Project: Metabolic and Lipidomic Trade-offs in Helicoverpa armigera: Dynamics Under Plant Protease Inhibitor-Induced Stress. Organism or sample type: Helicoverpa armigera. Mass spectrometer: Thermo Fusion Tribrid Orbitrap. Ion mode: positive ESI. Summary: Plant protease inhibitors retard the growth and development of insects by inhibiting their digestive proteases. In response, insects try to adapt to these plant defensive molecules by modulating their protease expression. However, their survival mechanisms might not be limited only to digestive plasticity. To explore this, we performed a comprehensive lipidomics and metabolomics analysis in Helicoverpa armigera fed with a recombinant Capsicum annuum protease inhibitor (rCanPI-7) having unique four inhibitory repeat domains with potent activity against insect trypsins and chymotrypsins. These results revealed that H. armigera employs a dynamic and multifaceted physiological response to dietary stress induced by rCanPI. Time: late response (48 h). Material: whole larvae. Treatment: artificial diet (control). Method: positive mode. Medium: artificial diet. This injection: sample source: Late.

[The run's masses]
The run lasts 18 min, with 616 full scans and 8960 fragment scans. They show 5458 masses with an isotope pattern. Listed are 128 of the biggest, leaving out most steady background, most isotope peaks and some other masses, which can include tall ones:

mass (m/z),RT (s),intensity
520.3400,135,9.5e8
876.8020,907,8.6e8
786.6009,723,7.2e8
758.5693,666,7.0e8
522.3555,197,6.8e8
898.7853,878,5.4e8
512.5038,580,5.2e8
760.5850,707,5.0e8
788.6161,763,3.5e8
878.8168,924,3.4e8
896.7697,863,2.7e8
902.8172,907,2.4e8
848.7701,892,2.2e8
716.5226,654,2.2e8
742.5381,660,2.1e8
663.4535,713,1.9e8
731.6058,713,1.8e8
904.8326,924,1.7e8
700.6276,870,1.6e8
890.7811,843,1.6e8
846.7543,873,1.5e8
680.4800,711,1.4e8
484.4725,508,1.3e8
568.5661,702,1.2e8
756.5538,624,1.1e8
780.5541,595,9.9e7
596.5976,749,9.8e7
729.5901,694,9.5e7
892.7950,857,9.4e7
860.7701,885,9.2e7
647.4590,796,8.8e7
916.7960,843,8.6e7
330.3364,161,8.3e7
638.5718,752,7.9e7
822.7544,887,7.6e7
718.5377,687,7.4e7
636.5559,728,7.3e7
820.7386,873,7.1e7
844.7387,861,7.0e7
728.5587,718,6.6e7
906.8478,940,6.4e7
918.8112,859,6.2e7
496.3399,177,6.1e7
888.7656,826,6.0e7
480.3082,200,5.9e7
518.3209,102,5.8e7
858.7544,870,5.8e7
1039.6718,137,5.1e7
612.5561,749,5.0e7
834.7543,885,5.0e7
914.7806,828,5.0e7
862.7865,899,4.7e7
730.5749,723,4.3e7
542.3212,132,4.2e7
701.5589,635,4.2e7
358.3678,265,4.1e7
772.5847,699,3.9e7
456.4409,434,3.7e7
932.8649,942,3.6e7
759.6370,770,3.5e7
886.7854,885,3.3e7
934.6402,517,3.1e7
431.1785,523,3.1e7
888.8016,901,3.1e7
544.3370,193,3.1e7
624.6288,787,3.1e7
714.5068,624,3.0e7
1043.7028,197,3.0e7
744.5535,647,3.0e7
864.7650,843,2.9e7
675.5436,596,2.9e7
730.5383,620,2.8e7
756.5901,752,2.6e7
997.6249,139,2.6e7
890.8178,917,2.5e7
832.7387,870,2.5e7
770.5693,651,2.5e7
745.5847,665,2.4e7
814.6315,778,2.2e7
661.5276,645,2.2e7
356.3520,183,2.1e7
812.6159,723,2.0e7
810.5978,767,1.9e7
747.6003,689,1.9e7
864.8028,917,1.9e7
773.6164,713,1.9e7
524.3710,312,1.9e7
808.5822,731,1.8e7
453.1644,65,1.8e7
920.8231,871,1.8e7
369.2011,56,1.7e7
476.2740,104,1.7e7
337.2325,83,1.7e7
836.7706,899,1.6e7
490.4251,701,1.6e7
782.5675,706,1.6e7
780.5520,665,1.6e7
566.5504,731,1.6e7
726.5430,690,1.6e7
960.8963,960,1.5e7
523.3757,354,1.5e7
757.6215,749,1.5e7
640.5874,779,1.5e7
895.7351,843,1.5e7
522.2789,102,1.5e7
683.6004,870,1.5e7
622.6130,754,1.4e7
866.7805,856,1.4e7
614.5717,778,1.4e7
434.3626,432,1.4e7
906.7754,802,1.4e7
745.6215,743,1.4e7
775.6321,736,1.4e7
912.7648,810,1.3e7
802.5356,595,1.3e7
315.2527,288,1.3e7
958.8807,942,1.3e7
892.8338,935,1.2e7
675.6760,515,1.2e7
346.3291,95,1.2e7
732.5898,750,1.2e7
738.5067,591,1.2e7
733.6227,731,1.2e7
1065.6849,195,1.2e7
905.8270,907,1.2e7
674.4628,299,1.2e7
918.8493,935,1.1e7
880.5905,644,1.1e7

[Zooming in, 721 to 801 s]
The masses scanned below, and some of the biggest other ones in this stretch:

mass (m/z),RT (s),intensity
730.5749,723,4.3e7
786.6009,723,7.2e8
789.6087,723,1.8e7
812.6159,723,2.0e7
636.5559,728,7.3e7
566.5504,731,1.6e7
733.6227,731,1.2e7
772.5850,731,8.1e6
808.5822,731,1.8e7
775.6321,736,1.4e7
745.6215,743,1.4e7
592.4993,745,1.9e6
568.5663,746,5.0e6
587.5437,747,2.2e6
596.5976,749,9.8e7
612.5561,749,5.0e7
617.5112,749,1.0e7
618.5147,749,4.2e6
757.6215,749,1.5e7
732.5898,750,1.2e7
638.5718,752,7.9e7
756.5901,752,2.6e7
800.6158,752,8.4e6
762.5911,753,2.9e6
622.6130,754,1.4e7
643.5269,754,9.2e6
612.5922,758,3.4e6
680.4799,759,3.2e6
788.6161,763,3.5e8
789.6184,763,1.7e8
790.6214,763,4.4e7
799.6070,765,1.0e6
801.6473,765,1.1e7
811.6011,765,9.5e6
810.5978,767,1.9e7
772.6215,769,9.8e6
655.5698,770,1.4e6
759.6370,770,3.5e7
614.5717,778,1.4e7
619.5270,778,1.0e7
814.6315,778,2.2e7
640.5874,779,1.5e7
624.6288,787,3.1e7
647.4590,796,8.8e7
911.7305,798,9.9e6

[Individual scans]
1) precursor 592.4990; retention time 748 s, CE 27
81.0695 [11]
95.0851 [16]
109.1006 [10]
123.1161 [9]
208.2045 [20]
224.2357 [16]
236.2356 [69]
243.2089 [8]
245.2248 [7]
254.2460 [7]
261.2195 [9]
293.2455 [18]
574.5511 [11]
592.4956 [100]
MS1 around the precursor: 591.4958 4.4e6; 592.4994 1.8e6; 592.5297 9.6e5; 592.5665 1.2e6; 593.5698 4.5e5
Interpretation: Best ion formula, uncertain: C35H68NaO5+. The selected precursor is its M+1 isotope peak. The spectrum may be mixed.

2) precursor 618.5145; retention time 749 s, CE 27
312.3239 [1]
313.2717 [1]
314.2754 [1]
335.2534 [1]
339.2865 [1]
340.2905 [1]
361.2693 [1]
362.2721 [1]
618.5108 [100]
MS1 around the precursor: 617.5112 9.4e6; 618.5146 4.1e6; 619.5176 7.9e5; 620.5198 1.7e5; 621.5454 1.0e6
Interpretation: Composition C37H70NaO5+; not identified further. The selected precursor is its M+1 isotope peak.

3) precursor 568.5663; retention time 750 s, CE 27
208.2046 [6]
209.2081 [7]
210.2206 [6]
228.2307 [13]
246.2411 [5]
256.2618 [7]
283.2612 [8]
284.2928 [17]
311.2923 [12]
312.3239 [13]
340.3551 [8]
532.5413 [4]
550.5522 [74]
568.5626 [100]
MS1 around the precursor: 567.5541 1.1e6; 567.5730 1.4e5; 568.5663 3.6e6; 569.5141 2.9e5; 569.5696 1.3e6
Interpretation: Likely the lipid Cer 36:0;O2 (C36H73NO3, [M+H]+). Confidence 0.73.
Fragment ions:
208.2046 C14H26N+
210.2206 C14H28N+
228.2307 C14H30NO+
246.2411 C14H32NO2+
256.2618 C16H34NO+
283.2612 C18H35O2+
284.2928 C18H38NO+
311.2923 C20H39O2+
312.3239 C20H42NO+
340.3551 C22H46NO+
532.5413 C36H70NO+ (2 H2O lost)
550.5522 C36H72NO2+ (H2O lost)
568.5626 precursor

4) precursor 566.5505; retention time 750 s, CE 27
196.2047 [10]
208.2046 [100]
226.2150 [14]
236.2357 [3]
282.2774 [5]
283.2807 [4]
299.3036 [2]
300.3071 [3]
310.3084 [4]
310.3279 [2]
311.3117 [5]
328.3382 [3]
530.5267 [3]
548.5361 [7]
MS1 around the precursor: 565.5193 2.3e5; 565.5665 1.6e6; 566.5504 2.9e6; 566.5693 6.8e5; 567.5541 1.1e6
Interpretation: A weak lead: Cer 36:1;O2, C36H71NO3, [M+H]+. Confidence 0.63.
Fragment ions:
196.2047 C13H26N+
208.2046 C14H26N+
226.2150 C14H28NO+
282.2774 C18H36NO+
548.5361 C36H70NO2+ (H2O lost)

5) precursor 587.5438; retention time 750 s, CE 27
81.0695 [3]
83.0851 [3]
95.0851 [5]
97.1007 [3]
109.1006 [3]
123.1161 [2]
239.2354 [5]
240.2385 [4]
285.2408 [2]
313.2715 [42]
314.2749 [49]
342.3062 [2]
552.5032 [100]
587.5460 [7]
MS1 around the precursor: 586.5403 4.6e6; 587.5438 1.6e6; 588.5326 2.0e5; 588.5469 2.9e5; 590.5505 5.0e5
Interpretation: Composition C35H72NO5+; not identified further. The selected precursor is its M+1 isotope peak.

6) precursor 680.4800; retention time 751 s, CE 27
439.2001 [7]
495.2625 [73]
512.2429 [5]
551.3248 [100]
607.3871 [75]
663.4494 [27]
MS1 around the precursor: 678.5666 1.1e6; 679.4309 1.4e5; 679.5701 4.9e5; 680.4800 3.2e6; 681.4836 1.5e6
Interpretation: [M+NH4]+ of C42H63O4P; probably Tris(2,4-di-tert-butylphenyl)phosphate, CC(C)(C)c1ccc(OP(=O)(Oc2ccc(C(C)(C)C)cc2C(C)(C)C)Oc2ccc(C(C)(C)C)cc2C(C)(C)C)c(C(C)(C)C)c1 or a near isomer. Confidence 0.75. Class: Organic phosphoric acids and derivatives.
Possible structures for C42H63O4P [M+NH4]+ (probability):
Tris(2,4-di-tert-butylphenyl)phosphate, CC(C)(C)c1ccc(OP(=O)(Oc2ccc(C(C)(C)C)cc2C(C)(C)C)Oc2ccc(C(C)(C)C)cc2C(C)(C)C)c(C(C)(C)C)c1: 35%
tris(3,5-ditert-butylphenyl) phosphate, CC(C)(C)c1cc(OP(=O)(Oc2cc(C(C)(C)C)cc(C(C)(C)C)c2)Oc2cc(C(C)(C)C)cc(C(C)(C)C)c2)cc(C(C)(C)C)c1: 4%
not listed: 61%
Fragment ions:
439.2001 C26H32O4P+
495.2625 C30H40O4P+ (C12H27N lost)
551.3248 C34H48O4P+ (C8H19N lost)
607.3871 C38H56O4P+ (C4H11N lost)
663.4494 C42H64O4P+ (NH3 lost)

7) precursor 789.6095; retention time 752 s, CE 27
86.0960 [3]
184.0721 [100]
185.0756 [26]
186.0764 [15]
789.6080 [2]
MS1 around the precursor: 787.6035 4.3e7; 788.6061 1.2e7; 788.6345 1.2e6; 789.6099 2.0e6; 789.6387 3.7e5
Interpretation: Best ion formula, uncertain: C43H86N2O8P+.
Fragment ions:
184.0721 C5H15NO4P+
789.6080 precursor

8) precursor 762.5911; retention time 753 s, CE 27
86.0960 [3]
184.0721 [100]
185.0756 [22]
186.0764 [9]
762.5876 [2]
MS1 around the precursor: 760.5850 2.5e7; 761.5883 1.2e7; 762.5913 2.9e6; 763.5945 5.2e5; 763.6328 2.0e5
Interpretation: Likely the lipid PC 34:1 (C42H82NO8P, [M+H]+). The selected precursor is its M+2 isotope peak. Confidence 0.87.

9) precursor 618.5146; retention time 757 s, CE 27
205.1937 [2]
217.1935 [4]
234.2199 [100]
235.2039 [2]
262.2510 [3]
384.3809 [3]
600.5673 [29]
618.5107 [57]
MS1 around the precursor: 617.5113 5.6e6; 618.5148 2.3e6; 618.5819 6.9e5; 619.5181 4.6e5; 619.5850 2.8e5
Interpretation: Composition C37H70NaO5+; not identified further. The selected precursor is its M+1 isotope peak.

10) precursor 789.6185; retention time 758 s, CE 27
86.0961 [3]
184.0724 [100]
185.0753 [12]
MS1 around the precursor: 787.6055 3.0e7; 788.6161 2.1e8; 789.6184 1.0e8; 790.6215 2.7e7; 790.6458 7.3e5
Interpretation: [M+H]+ of PC 36:1, C44H86NO8P. The selected precursor is its M+1 isotope peak. Confidence 0.91.

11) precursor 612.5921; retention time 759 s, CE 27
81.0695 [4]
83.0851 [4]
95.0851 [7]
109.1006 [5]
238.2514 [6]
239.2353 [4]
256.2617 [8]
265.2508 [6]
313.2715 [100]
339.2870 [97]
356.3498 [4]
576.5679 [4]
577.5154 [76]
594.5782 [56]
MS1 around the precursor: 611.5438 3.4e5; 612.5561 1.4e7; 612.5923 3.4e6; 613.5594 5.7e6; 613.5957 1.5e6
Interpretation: Composition C38H78NO4+; not identified further. Some main peaks are unassigned, so the spectrum may be mixed. The spectrum may be mixed.

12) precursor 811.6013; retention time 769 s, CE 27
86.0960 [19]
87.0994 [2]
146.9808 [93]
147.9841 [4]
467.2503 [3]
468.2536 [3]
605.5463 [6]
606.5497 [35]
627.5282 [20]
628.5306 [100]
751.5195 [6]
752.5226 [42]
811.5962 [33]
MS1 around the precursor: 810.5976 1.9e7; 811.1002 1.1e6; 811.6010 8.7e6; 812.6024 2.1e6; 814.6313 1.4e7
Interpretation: Mass differences fit C3H9N to 752.5226. Fragments with one fitting formula: 86.0960 C5H12N+.

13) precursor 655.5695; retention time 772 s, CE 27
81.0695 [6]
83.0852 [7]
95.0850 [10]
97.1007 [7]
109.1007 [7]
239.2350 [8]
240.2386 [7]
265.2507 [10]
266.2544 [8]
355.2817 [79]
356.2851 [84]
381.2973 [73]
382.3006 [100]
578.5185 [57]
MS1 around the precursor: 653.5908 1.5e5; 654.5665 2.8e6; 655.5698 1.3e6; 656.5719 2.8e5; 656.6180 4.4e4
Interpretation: Composition C39H76NO6+; not identified further. The selected precursor is its M+1 isotope peak.

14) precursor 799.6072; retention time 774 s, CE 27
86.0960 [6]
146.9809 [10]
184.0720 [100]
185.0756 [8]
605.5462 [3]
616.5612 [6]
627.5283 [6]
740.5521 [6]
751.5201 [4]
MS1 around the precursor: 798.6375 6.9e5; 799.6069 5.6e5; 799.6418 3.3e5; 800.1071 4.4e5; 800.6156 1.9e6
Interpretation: Reads as multiply charged ion. This ion alone may not settle the call. Confidence 0.90. The spectrum may be mixed.

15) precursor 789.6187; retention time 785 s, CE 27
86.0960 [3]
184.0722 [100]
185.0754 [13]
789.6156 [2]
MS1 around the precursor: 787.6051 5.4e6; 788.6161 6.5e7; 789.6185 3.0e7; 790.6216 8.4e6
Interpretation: [M+H]+ of PC 36:1, C44H86NO8P. The selected precursor is its M+1 isotope peak. Confidence 0.91.

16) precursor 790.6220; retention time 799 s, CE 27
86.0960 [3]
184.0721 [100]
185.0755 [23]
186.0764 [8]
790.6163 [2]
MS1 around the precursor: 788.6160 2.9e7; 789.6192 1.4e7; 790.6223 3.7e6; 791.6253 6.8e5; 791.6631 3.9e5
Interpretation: Likely the lipid PC 36:1 (C44H86NO8P, [M+H]+). The selected precursor is its M+2 isotope peak. Confidence 0.86.

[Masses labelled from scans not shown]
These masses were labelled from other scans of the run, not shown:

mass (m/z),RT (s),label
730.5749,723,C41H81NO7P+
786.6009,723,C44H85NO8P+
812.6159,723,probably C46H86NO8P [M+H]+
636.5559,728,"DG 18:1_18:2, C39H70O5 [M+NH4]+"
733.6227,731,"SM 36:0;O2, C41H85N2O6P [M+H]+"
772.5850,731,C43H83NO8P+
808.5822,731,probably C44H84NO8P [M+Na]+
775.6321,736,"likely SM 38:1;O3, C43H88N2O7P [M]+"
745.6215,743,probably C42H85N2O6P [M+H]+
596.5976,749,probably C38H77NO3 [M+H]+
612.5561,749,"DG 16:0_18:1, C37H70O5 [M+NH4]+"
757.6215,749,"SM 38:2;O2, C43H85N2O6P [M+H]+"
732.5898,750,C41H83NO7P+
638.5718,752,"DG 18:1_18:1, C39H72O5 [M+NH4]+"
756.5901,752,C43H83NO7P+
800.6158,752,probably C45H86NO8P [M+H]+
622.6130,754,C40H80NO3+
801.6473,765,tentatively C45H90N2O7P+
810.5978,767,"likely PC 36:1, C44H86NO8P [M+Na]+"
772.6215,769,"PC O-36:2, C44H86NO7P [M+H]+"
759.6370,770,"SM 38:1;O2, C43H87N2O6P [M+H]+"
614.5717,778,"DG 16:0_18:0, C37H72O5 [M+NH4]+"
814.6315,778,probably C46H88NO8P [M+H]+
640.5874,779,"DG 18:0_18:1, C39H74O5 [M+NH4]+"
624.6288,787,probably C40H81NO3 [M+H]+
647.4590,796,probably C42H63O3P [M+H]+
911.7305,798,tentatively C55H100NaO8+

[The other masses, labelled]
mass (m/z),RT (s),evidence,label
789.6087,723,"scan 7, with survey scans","probably an isotope peak of 786.6009, and not the ion that its scan alone suggests"
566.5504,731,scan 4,"tentatively Cer 36:1;O2, C36H71NO3 [M+H]+"
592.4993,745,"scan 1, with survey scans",probably an isotope peak of 591.4958
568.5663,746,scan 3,"likely Cer 36:0;O2, C36H73NO3 [M+H]+"
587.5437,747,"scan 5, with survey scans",probably an isotope peak of 586.5403
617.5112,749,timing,probably [M+Na]+ of the molecule that gives 612.5561 (DG 16:0_18:1)
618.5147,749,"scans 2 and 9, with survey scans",probably an isotope peak of 617.5112
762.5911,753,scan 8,perhaps an isotope peak of C42H83NO8P+
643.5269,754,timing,probably [M+Na]+ of the molecule that gives 638.5718 (DG 18:1_18:1)
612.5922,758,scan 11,probably C38H78NO4+ (the spectrum may be mixed)
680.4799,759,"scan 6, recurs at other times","likely Tris(2,4-di-tert-butylphenyl)phosphate or an isomer, C42H63O4P [M+NH4]+, usually a lab contaminant (perhaps background, or a peak's tail)"
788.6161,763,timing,probably [M+H]+ of the molecule that gives 810.5978 (likely PC 36:1)
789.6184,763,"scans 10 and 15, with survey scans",probably an isotope peak of 788.6161
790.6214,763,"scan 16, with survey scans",probably an isotope peak of 788.6161
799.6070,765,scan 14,probably a multiply charged ion
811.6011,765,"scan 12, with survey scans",probably an isotope peak of 810.5978
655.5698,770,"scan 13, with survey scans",probably an isotope peak of 654.5665
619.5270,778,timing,probably [M+Na]+ of the molecule that gives 614.5717 (DG 16:0_18:0)

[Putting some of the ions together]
- At 749 s, 2 masses probably come from one molecule, DG 16:0_18:1 (C37H70O5): 612.5561 [M+NH4]+ and 617.5112 [M+Na]+.
- At 752 s, 2 masses probably come from one molecule, DG 18:1_18:1 (C39H72O5): 638.5718 [M+NH4]+ and 643.5269 [M+Na]+.
- At 767 s, 2 masses probably come from one molecule, likely PC 36:1 (C44H86NO8P): 810.5978 [M+Na]+ and 788.6161 [M+H]+.
- At 778 s, 2 masses probably come from one molecule, DG 16:0_18:0 (C37H72O5): 614.5717 [M+NH4]+ and 619.5270 [M+Na]+.